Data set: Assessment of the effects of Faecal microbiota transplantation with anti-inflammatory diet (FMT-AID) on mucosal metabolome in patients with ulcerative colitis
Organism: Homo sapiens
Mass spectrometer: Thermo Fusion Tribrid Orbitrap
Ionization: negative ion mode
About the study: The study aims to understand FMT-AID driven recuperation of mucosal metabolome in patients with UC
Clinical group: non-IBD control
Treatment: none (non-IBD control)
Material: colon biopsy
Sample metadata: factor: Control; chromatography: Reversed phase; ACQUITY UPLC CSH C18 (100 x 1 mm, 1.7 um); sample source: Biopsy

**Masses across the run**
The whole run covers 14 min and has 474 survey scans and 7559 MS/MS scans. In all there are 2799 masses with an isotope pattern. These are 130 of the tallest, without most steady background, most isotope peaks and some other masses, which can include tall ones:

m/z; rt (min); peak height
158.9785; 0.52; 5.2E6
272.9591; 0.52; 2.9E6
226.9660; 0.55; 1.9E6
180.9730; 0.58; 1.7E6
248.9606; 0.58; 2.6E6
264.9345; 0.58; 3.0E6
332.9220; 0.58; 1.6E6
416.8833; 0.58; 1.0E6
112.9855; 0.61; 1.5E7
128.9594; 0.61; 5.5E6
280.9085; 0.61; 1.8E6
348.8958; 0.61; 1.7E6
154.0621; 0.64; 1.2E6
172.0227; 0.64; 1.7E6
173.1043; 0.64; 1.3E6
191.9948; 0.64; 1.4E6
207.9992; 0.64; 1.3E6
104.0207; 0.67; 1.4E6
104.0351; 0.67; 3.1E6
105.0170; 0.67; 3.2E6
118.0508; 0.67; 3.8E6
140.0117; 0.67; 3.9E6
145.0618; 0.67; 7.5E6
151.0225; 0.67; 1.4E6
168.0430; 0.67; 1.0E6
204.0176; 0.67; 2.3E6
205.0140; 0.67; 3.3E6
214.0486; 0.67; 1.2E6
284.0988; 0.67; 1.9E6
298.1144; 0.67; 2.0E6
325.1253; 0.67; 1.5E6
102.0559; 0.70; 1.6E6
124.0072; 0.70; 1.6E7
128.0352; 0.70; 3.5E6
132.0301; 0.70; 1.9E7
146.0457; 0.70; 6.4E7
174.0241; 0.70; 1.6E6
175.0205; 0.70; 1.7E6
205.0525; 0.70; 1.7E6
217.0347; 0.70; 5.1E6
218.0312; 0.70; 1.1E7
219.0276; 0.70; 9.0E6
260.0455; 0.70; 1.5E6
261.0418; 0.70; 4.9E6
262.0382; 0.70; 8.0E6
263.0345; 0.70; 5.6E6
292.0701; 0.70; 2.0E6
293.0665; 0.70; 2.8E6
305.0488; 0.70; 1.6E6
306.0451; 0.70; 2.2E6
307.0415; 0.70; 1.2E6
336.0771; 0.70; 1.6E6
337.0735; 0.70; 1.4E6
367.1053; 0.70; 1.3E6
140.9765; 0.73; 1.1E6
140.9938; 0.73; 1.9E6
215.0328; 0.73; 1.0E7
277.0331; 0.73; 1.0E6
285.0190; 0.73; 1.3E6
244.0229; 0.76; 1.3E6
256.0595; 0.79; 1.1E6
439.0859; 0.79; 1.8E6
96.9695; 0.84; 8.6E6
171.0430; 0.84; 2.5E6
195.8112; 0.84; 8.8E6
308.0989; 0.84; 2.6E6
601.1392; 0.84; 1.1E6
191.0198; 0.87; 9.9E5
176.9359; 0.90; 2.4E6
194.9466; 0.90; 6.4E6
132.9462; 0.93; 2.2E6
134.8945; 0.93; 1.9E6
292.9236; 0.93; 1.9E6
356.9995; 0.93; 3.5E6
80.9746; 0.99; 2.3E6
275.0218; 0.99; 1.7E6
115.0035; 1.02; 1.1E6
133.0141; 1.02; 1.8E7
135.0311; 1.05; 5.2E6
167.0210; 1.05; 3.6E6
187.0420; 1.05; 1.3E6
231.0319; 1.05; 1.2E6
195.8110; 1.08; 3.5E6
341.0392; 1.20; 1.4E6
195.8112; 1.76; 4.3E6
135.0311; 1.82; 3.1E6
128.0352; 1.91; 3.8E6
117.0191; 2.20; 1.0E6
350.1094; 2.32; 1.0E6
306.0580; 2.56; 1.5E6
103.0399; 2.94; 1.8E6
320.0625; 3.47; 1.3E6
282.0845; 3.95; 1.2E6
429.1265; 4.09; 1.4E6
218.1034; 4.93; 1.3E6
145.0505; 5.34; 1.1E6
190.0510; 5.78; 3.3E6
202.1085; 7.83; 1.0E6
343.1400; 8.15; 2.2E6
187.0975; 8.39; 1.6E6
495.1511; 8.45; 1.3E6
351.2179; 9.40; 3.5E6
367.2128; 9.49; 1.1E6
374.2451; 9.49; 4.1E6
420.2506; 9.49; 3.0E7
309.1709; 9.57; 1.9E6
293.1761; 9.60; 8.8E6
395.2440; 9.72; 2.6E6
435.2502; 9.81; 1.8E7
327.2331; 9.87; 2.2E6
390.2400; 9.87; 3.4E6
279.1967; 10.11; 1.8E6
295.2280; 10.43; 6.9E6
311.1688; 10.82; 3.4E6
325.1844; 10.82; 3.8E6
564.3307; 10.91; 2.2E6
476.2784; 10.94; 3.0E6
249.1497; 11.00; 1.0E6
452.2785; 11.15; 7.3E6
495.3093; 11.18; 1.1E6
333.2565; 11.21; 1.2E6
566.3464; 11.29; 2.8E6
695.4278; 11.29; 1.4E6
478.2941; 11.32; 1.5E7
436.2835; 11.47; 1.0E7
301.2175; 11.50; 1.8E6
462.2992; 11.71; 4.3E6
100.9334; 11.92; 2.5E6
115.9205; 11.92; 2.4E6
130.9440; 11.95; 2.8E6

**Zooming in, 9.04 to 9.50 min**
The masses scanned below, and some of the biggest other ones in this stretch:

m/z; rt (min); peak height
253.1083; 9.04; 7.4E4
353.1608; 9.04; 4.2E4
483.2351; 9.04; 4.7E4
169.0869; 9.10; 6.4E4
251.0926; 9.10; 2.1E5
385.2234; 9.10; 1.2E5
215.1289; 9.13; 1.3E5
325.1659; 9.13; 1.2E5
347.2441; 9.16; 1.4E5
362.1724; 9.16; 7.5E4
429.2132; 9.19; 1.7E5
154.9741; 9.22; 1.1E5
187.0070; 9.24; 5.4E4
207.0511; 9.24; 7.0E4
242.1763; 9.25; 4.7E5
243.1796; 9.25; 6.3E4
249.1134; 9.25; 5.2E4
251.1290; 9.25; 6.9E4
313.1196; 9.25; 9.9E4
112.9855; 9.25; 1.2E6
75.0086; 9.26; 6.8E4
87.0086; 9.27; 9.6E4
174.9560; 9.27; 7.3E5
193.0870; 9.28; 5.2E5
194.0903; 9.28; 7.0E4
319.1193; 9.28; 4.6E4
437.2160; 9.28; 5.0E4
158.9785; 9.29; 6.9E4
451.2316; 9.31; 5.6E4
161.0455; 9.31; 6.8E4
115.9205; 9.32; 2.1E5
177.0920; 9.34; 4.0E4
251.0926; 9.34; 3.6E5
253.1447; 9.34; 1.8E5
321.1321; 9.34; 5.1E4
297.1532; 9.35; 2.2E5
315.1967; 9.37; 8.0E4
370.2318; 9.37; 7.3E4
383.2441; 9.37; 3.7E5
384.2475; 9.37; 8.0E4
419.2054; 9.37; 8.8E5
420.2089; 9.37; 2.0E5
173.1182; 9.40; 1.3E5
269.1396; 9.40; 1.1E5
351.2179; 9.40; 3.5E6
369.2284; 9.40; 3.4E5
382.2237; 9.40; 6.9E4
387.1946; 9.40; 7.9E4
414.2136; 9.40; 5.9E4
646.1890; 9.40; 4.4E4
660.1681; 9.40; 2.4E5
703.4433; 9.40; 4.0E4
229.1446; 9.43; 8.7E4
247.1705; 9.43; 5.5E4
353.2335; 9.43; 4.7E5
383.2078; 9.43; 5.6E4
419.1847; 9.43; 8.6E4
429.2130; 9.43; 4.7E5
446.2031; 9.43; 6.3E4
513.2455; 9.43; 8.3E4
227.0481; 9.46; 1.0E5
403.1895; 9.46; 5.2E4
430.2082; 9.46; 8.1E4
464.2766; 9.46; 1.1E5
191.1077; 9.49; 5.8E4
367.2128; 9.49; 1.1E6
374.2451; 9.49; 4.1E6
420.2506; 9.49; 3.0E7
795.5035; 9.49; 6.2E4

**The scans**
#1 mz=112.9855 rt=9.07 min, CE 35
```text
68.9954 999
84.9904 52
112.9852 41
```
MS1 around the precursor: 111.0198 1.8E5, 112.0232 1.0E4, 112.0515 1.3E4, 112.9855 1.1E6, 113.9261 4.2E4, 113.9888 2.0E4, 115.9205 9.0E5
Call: [M-H]- of C2HF3O2, probably Trifluoroacetic acid, O=C(O)C(F)(F)F. Confidence 0.82.
Possible structures for C2HF3O2 [M-H]- (probability):
- Trifluoroacetic acid, O=C(O)C(F)(F)F, p=0.82
- not listed, p=0.18
Peak formulas, by exact mass:
- 68.9954 CF3- (loss of CO2)
- 84.9904 CF3O- (loss of CO)
- 112.9852 precursor

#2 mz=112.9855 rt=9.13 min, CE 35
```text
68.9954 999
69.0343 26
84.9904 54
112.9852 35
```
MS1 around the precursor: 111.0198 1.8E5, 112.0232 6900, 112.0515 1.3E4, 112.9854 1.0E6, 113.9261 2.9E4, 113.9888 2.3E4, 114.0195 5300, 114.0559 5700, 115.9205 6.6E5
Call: [M-H]- of C2HF3O2, probably Trifluoroacetic acid, O=C(O)C(F)(F)F. Confidence 0.81.
Possible structures for C2HF3O2 [M-H]- (probability):
- Trifluoroacetic acid, O=C(O)C(F)(F)F, p=0.81
- not listed, p=0.19
Peak formulas, by exact mass:
- 68.9954 CF3- (loss of CO2)
- 84.9904 CF3O- (loss of CO)
- 112.9852 precursor

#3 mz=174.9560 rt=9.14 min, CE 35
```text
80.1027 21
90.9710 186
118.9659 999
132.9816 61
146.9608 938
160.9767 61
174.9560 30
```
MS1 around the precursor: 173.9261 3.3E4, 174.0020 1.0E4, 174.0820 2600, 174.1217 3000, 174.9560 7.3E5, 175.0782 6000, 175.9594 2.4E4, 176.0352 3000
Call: Likely calcium adduct ion: CaC3H3O6-. Confidence 0.89.

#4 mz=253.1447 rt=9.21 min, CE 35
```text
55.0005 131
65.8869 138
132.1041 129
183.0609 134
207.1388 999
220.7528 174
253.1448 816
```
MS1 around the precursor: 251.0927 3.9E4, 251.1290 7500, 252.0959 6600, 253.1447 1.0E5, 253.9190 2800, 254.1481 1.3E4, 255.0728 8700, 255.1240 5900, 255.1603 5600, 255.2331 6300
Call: Composition C14H21O4-; not identified further. Confidence 1.00.
Peak formulas, by exact mass:
- 207.1388 C13H19O2- (loss of CH2O2)
- 253.1448 precursor

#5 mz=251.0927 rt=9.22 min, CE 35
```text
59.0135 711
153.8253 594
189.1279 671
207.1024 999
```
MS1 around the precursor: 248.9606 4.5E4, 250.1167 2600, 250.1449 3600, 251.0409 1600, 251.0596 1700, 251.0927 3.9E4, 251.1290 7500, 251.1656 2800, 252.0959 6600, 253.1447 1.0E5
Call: Composition C13H15O5-; not identified further. Confidence 0.95.
Peak formulas, by exact mass:
- 59.0135 C2H3O2-
- 207.1024 C12H15O3- (loss of CO2)

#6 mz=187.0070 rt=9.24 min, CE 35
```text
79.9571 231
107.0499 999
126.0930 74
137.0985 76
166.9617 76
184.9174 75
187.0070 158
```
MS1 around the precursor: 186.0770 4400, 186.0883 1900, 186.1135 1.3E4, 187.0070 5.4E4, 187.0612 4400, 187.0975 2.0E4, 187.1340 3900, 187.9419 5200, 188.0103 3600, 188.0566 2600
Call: Ion C7H7O4S-, likely [M-H]- of C7H8O4S; structure open. Confidence 0.98.
Possible structures for C7H8O4S [M-H]- (probability):
- p-Cresol sulfate, Cc1ccc(OS(=O)(=O)O)cc1, p=0.15
- (3-methylphenyl) hydrogen sulfate, Cc1cccc(OS(=O)(=O)O)c1, p=0.10
- o-cresol sulfate, Cc1ccccc1OS(=O)(=O)O, p=0.08
- not listed, p=0.67
Peak formulas, by exact mass:
- 107.0499 C7H7O- (loss of SO3)
- 187.0070 precursor

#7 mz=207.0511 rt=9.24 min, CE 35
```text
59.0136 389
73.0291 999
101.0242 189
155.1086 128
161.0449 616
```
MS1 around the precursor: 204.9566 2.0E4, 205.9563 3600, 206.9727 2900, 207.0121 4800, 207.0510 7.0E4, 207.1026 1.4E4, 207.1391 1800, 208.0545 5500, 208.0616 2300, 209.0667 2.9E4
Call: Composition C7H11O7-; not identified further. Confidence 1.00.
Peak formulas, by exact mass:
- 59.0136 C2H3O2-
- 73.0291 C3H5O2-
- 101.0242 C4H5O3-
- 161.0449 C6H9O5- (loss of CH2O2)

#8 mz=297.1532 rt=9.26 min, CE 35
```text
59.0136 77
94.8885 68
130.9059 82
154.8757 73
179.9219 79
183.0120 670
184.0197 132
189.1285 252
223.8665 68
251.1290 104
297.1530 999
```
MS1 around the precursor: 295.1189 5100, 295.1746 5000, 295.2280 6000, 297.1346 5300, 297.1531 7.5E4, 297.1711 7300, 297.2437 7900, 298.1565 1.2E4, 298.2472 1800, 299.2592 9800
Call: Ion C16H25O3S-, likely [M-H]- of C16H26O3S; structure open. Confidence 0.96.
Possible structures for C16H26O3S [M-H]- (probability):
- 4-decan-3-ylbenzenesulfonic acid, CCCCCCCC(CC)c1ccc(S(=O)(=O)O)cc1, p=0.04
- C10-LAS, CCCCCCC(CCC)c1ccc(S(=O)(=O)O)cc1, p=0.04
- 4-decan-2-ylbenzenesulfonic acid, CCCCCCCCC(C)c1ccc(S(=O)(=O)O)cc1, p=0.03
- not listed, p=0.89
Peak formulas, by exact mass:
- 59.0136 C2H3O2-
- 183.0120 C8H7O3S-
- 184.0197 C8H8O3S-•
- 189.1285 C13H17O-
- 297.1530 precursor

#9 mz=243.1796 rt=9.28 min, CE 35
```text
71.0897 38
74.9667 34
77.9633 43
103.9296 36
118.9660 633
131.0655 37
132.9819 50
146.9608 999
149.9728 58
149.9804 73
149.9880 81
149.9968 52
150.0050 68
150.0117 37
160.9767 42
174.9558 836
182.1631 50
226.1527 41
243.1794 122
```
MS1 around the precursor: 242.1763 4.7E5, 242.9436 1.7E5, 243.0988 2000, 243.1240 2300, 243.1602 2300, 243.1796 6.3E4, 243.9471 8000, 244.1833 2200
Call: Composition C13H24NO3-; not identified further. What was isolated is the M+1 isotope of that ion. The spectrum may be mixed.

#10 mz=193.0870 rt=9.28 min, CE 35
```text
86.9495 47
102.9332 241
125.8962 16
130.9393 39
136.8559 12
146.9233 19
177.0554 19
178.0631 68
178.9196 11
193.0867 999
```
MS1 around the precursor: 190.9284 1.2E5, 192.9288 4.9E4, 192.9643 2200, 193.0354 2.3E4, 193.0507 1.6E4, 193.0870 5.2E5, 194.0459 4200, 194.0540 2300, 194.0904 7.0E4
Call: Tentative composition C11H13O3-.

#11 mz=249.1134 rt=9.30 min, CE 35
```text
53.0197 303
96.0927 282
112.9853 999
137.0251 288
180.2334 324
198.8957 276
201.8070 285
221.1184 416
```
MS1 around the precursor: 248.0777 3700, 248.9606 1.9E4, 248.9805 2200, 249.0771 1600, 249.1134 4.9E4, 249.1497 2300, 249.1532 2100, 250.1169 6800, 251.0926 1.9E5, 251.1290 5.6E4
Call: Tentative composition C14H17O4-. Much of the strong signal is not assigned to this ion.

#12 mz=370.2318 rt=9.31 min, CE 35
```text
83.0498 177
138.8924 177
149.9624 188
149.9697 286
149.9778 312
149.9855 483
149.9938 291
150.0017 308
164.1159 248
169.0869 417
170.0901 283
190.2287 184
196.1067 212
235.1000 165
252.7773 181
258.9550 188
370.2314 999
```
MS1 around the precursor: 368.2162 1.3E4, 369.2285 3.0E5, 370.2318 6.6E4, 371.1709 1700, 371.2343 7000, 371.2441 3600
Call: Tentative composition C20H33O6-. What was isolated is the M+1 isotope of that ion.

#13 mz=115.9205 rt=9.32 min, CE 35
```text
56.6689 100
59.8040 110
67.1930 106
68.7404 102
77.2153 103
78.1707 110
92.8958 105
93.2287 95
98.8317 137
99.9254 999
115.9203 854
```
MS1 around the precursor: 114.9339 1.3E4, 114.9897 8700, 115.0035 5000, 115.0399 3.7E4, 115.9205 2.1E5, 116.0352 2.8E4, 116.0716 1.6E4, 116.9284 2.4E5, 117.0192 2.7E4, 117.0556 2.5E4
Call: Likely inorganic or metal-containing ion. This scan alone may not settle the call. Confidence 0.78.

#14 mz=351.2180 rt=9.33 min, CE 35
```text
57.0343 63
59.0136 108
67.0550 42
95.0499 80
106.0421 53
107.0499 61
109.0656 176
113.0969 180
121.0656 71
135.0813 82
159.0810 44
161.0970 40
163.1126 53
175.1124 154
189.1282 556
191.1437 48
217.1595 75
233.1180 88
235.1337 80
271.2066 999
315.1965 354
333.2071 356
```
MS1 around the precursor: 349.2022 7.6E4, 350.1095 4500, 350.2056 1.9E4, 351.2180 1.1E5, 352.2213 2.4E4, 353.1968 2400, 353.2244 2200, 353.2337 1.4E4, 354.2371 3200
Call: Prostaglandin E2, C20H32O5, [M-H]-, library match (level 2). SMILES CCCCCC(O)C=CC1C(O)CC(=O)C1CC=CCCCC(=O)O The isomer prostaglandin h2 (CCCCCC(O)C=CC1C2CC(OO2)C1CC=CCCCC(=O)O) fits about as well.
Peak formulas, by exact mass:
- 57.0343 C3H5O-
- 59.0136 C2H3O2-
- 67.0550 C5H7-
- 95.0499 C6H7O-
- 107.0499 C7H7O-
- 109.0656 C7H9O-
- 113.0969 C7H13O-
- 121.0656 C8H9O-
- 135.0813 C9H11O-
- 159.0810 C11H11O-
- 161.0970 C11H13O-
- 163.1126 C11H15O-
- 175.1124 C12H15O-
- 189.1282 C13H17O-
- 191.1437 C13H19O-
- 217.1595 C15H21O-
- 233.1180 C14H17O3-
- 235.1337 C14H19O3-
- 271.2066 C19H27O- (loss of CH4O4)
- 315.1965 C20H27O3- (loss of 2 H2O)
- 333.2071 C20H29O4- (loss of H2O)

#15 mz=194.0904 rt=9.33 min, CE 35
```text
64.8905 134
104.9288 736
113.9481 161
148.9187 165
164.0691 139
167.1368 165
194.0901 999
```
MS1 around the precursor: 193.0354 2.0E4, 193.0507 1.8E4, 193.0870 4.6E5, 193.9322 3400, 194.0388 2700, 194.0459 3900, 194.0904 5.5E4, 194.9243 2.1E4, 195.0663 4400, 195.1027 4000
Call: Tentative composition C11H13O3-. What was isolated is the M+1 isotope of that ion.

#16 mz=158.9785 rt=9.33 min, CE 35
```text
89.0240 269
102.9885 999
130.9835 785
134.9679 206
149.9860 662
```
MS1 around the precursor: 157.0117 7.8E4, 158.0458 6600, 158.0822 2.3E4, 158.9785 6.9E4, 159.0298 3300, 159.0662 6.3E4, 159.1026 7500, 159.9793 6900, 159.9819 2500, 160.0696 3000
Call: Mass differences fit CO to 130.9835. Formula: undetermined. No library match. The spectrum may be mixed.

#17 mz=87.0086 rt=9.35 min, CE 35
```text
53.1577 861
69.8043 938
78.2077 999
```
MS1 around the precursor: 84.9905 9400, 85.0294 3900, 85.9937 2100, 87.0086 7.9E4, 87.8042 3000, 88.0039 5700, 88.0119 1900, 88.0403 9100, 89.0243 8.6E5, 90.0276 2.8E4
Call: Composition C3H3O3-; not identified further. Possibly formed in the source. Much of the strong signal is not assigned to this ion.

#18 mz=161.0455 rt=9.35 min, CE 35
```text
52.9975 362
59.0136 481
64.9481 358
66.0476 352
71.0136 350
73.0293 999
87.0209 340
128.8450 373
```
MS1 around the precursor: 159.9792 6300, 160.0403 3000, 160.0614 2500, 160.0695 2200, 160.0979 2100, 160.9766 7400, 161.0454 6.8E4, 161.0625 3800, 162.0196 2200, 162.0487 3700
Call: Composition C6H9O5-; not identified further. Confidence 0.97.
Peak formulas, by exact mass:
- 59.0136 C2H3O2-
- 71.0136 C3H3O2- (loss of C3H6O3)
- 73.0293 C3H5O2- (loss of C3H4O3)

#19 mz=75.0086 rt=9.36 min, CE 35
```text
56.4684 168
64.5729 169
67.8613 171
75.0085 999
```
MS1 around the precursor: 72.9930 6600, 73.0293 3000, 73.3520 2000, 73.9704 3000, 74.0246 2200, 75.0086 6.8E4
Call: Composition C2H3O3-; not identified further. Possibly formed in the source.

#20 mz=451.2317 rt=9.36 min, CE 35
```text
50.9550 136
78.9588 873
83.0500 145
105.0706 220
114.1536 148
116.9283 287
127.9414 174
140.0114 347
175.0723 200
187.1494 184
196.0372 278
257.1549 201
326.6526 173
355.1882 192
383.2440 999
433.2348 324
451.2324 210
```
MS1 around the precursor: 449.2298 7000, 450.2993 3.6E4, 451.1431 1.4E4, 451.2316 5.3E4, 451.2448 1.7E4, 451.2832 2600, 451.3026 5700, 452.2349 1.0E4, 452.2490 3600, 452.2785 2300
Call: Tentative composition C22H36NaO8-. This ion alone may not settle the call.

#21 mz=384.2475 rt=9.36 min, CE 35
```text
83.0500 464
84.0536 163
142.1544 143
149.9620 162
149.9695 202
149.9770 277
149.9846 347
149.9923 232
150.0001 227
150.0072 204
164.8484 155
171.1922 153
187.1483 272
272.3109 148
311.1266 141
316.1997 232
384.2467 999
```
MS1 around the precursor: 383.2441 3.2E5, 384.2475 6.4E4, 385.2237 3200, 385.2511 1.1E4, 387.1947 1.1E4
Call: Composition C21H35O6-; not identified further. What was isolated is the M+1 isotope of that ion.

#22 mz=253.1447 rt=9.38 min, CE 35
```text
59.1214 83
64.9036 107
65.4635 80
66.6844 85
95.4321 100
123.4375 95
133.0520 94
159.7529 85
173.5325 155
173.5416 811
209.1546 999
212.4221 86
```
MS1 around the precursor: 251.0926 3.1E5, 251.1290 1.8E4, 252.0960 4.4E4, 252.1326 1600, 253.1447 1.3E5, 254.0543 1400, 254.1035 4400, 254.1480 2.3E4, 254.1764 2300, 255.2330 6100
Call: Composition C14H21O4-; not identified further. Much of the strong signal is not assigned to this ion.

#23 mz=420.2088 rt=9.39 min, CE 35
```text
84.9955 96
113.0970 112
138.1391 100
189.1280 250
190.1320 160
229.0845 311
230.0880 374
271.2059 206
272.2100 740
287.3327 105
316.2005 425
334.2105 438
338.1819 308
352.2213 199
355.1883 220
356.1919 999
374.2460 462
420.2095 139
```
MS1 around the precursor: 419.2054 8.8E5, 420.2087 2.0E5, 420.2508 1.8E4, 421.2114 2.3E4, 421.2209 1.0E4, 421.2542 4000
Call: Mass differences fit CH2O2 + H2O to 356.1919. Formula: undetermined. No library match.

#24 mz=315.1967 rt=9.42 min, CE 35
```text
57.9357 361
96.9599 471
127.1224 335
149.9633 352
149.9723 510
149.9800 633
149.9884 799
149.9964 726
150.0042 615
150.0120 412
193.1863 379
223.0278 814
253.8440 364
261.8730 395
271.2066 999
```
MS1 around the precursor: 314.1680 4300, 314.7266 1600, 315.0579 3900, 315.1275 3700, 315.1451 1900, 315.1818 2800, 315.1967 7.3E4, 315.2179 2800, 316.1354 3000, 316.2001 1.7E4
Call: Comes out with scan 14, which has this ion among its fragments, so it may be a piece broken off in the ion source. Going by this scan only: Ion C20H27O3-, likely [M-H]- of C20H28O3; structure open. Much of the strong signal is not assigned to this ion.

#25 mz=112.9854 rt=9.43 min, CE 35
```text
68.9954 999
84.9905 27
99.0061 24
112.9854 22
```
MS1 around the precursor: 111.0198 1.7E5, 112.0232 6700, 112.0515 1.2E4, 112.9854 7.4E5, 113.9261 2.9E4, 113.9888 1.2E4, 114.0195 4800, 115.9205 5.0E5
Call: [M-H]- of C2HF3O2, probably Trifluoroacetic acid, O=C(O)C(F)(F)F. Confidence 0.81.
Possible structures for C2HF3O2 [M-H]- (probability):
- Trifluoroacetic acid, O=C(O)C(F)(F)F, p=0.81
- not listed, p=0.19
Peak formulas, by exact mass:
- 68.9954 CF3- (loss of CO2)
- 112.9854 precursor

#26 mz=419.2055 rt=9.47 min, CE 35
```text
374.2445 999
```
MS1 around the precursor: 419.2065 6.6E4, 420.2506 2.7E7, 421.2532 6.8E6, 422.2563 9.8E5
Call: Appears at about the same time as scan 14, and the two masses fit one molecule, C20H32O5, as [M-H]- there and [M-H+HCOONa]- here. The ion is then C21H32NaO7-.

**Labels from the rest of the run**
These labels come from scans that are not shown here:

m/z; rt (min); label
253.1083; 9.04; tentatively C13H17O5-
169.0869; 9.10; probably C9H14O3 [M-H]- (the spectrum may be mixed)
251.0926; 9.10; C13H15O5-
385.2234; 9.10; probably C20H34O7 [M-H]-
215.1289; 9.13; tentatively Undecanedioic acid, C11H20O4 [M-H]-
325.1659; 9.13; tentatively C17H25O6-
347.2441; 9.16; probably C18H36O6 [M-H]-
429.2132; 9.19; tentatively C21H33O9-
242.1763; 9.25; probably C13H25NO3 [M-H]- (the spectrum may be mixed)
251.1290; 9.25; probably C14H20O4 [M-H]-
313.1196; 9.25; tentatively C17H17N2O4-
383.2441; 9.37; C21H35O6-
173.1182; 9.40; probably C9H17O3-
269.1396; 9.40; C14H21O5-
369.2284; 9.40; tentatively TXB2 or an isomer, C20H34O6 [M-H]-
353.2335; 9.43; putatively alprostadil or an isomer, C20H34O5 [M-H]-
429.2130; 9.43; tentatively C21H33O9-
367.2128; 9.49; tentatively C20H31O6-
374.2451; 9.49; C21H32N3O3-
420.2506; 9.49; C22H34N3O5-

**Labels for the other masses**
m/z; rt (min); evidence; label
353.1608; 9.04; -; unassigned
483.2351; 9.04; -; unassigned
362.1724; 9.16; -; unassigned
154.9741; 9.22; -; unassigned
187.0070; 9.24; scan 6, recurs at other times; probably C7H8O4S [M-H]- (perhaps background, or a peak's tail)
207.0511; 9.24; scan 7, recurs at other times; C7H11O7- (perhaps background, or a peak's tail)
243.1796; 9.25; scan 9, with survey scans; probably an isotope peak of 242.1763
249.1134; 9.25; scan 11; tentatively C14H17O4- (the spectrum may be mixed)
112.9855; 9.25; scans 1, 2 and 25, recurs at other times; likely Trifluoroacetic acid, C2HF3O2 [M-H]-, usually a lab contaminant (perhaps background, or a peak's tail)
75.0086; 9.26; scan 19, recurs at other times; probably C2H3O3- (perhaps background, or a peak's tail)
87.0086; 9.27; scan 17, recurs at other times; probably C3H3O3- (the spectrum may be mixed) (perhaps background, or a peak's tail)
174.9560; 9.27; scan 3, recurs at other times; probably a calcium adduct ion (perhaps background, or a peak's tail)
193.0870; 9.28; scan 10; tentatively C11H13O3-
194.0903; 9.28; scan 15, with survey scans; probably an isotope peak of 193.0870
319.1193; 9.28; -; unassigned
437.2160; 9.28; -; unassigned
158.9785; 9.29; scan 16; unassigned
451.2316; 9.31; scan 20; tentatively C22H36NaO8-
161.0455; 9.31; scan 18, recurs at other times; C6H9O5- (perhaps background, or a peak's tail)
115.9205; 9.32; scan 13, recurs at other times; probably an inorganic or metal-containing ion (perhaps background, or a peak's tail)
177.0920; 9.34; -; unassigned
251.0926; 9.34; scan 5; C13H15O5-
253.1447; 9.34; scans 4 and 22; C14H21O4-
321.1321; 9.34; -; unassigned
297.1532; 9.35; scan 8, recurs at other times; probably C16H26O3S [M-H]- (perhaps background, or a peak's tail)
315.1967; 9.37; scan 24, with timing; C20H27O3-, probably an in-source fragment of the molecule that gives 351.2179 (putatively Prostaglandin E2 or an isomer)
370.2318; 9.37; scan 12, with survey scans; probably an isotope peak of 369.2284
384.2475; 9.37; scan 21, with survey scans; probably an isotope peak of 383.2441
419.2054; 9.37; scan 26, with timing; probably [M-H+HCOONa]- of the molecule that gives 351.2179 (putatively Prostaglandin E2 or an isomer)
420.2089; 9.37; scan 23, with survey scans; probably an isotope peak of 419.2054
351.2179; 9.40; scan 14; putatively Prostaglandin E2 or an isomer, C20H32O5 [M-H]-
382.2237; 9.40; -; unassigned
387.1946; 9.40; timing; probably [M+Cl]- of the molecule that gives 351.2179 (putatively Prostaglandin E2 or an isomer)
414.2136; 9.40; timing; probably [M+NO3]- of the molecule that gives 351.2179 (putatively Prostaglandin E2 or an isomer)
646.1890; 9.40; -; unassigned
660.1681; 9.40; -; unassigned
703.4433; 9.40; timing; probably [2M-H]- of the molecule that gives 351.2179 (putatively Prostaglandin E2 or an isomer)
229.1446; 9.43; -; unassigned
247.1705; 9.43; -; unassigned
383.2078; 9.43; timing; probably [M-H]- of the molecule that gives 429.2130 (tentatively C20H32O7)
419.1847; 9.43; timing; probably [M+Cl]- of the molecule that gives 429.2130 (tentatively C20H32O7)
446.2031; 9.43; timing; probably [M+NO3]- of the molecule that gives 429.2130 (tentatively C20H32O7)
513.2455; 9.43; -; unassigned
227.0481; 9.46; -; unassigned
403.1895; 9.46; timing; probably [M+Cl]- of the molecule that gives 367.2128 (tentatively C20H32O6)
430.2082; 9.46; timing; probably [M+NO3]- of the molecule that gives 367.2128 (tentatively C20H32O6)
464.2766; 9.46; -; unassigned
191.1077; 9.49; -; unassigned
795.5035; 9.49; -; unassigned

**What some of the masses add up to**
- At 9.40 min, 6 masses probably come from one molecule, putatively Prostaglandin E2 or an isomer (C20H32O5): 351.2179 [M-H]-, 387.1946 [M+Cl]-, 414.2136 [M+NO3]-, 419.2054 [M-H+HCOONa]-, 703.4433 [2M-H]- and 315.1967 fragment.
- At 9.43 min, 4 masses probably come from one molecule, C20H32O7: 429.2130 [M+HCOO]-, 383.2078 [M-H]-, 419.1847 [M+Cl]- and 446.2031 [M+NO3]-.
- At 9.49 min, 3 masses probably come from one molecule, C20H32O6: 367.2128 [M-H]-, 403.1895 [M+Cl]- and 430.2082 [M+NO3]-.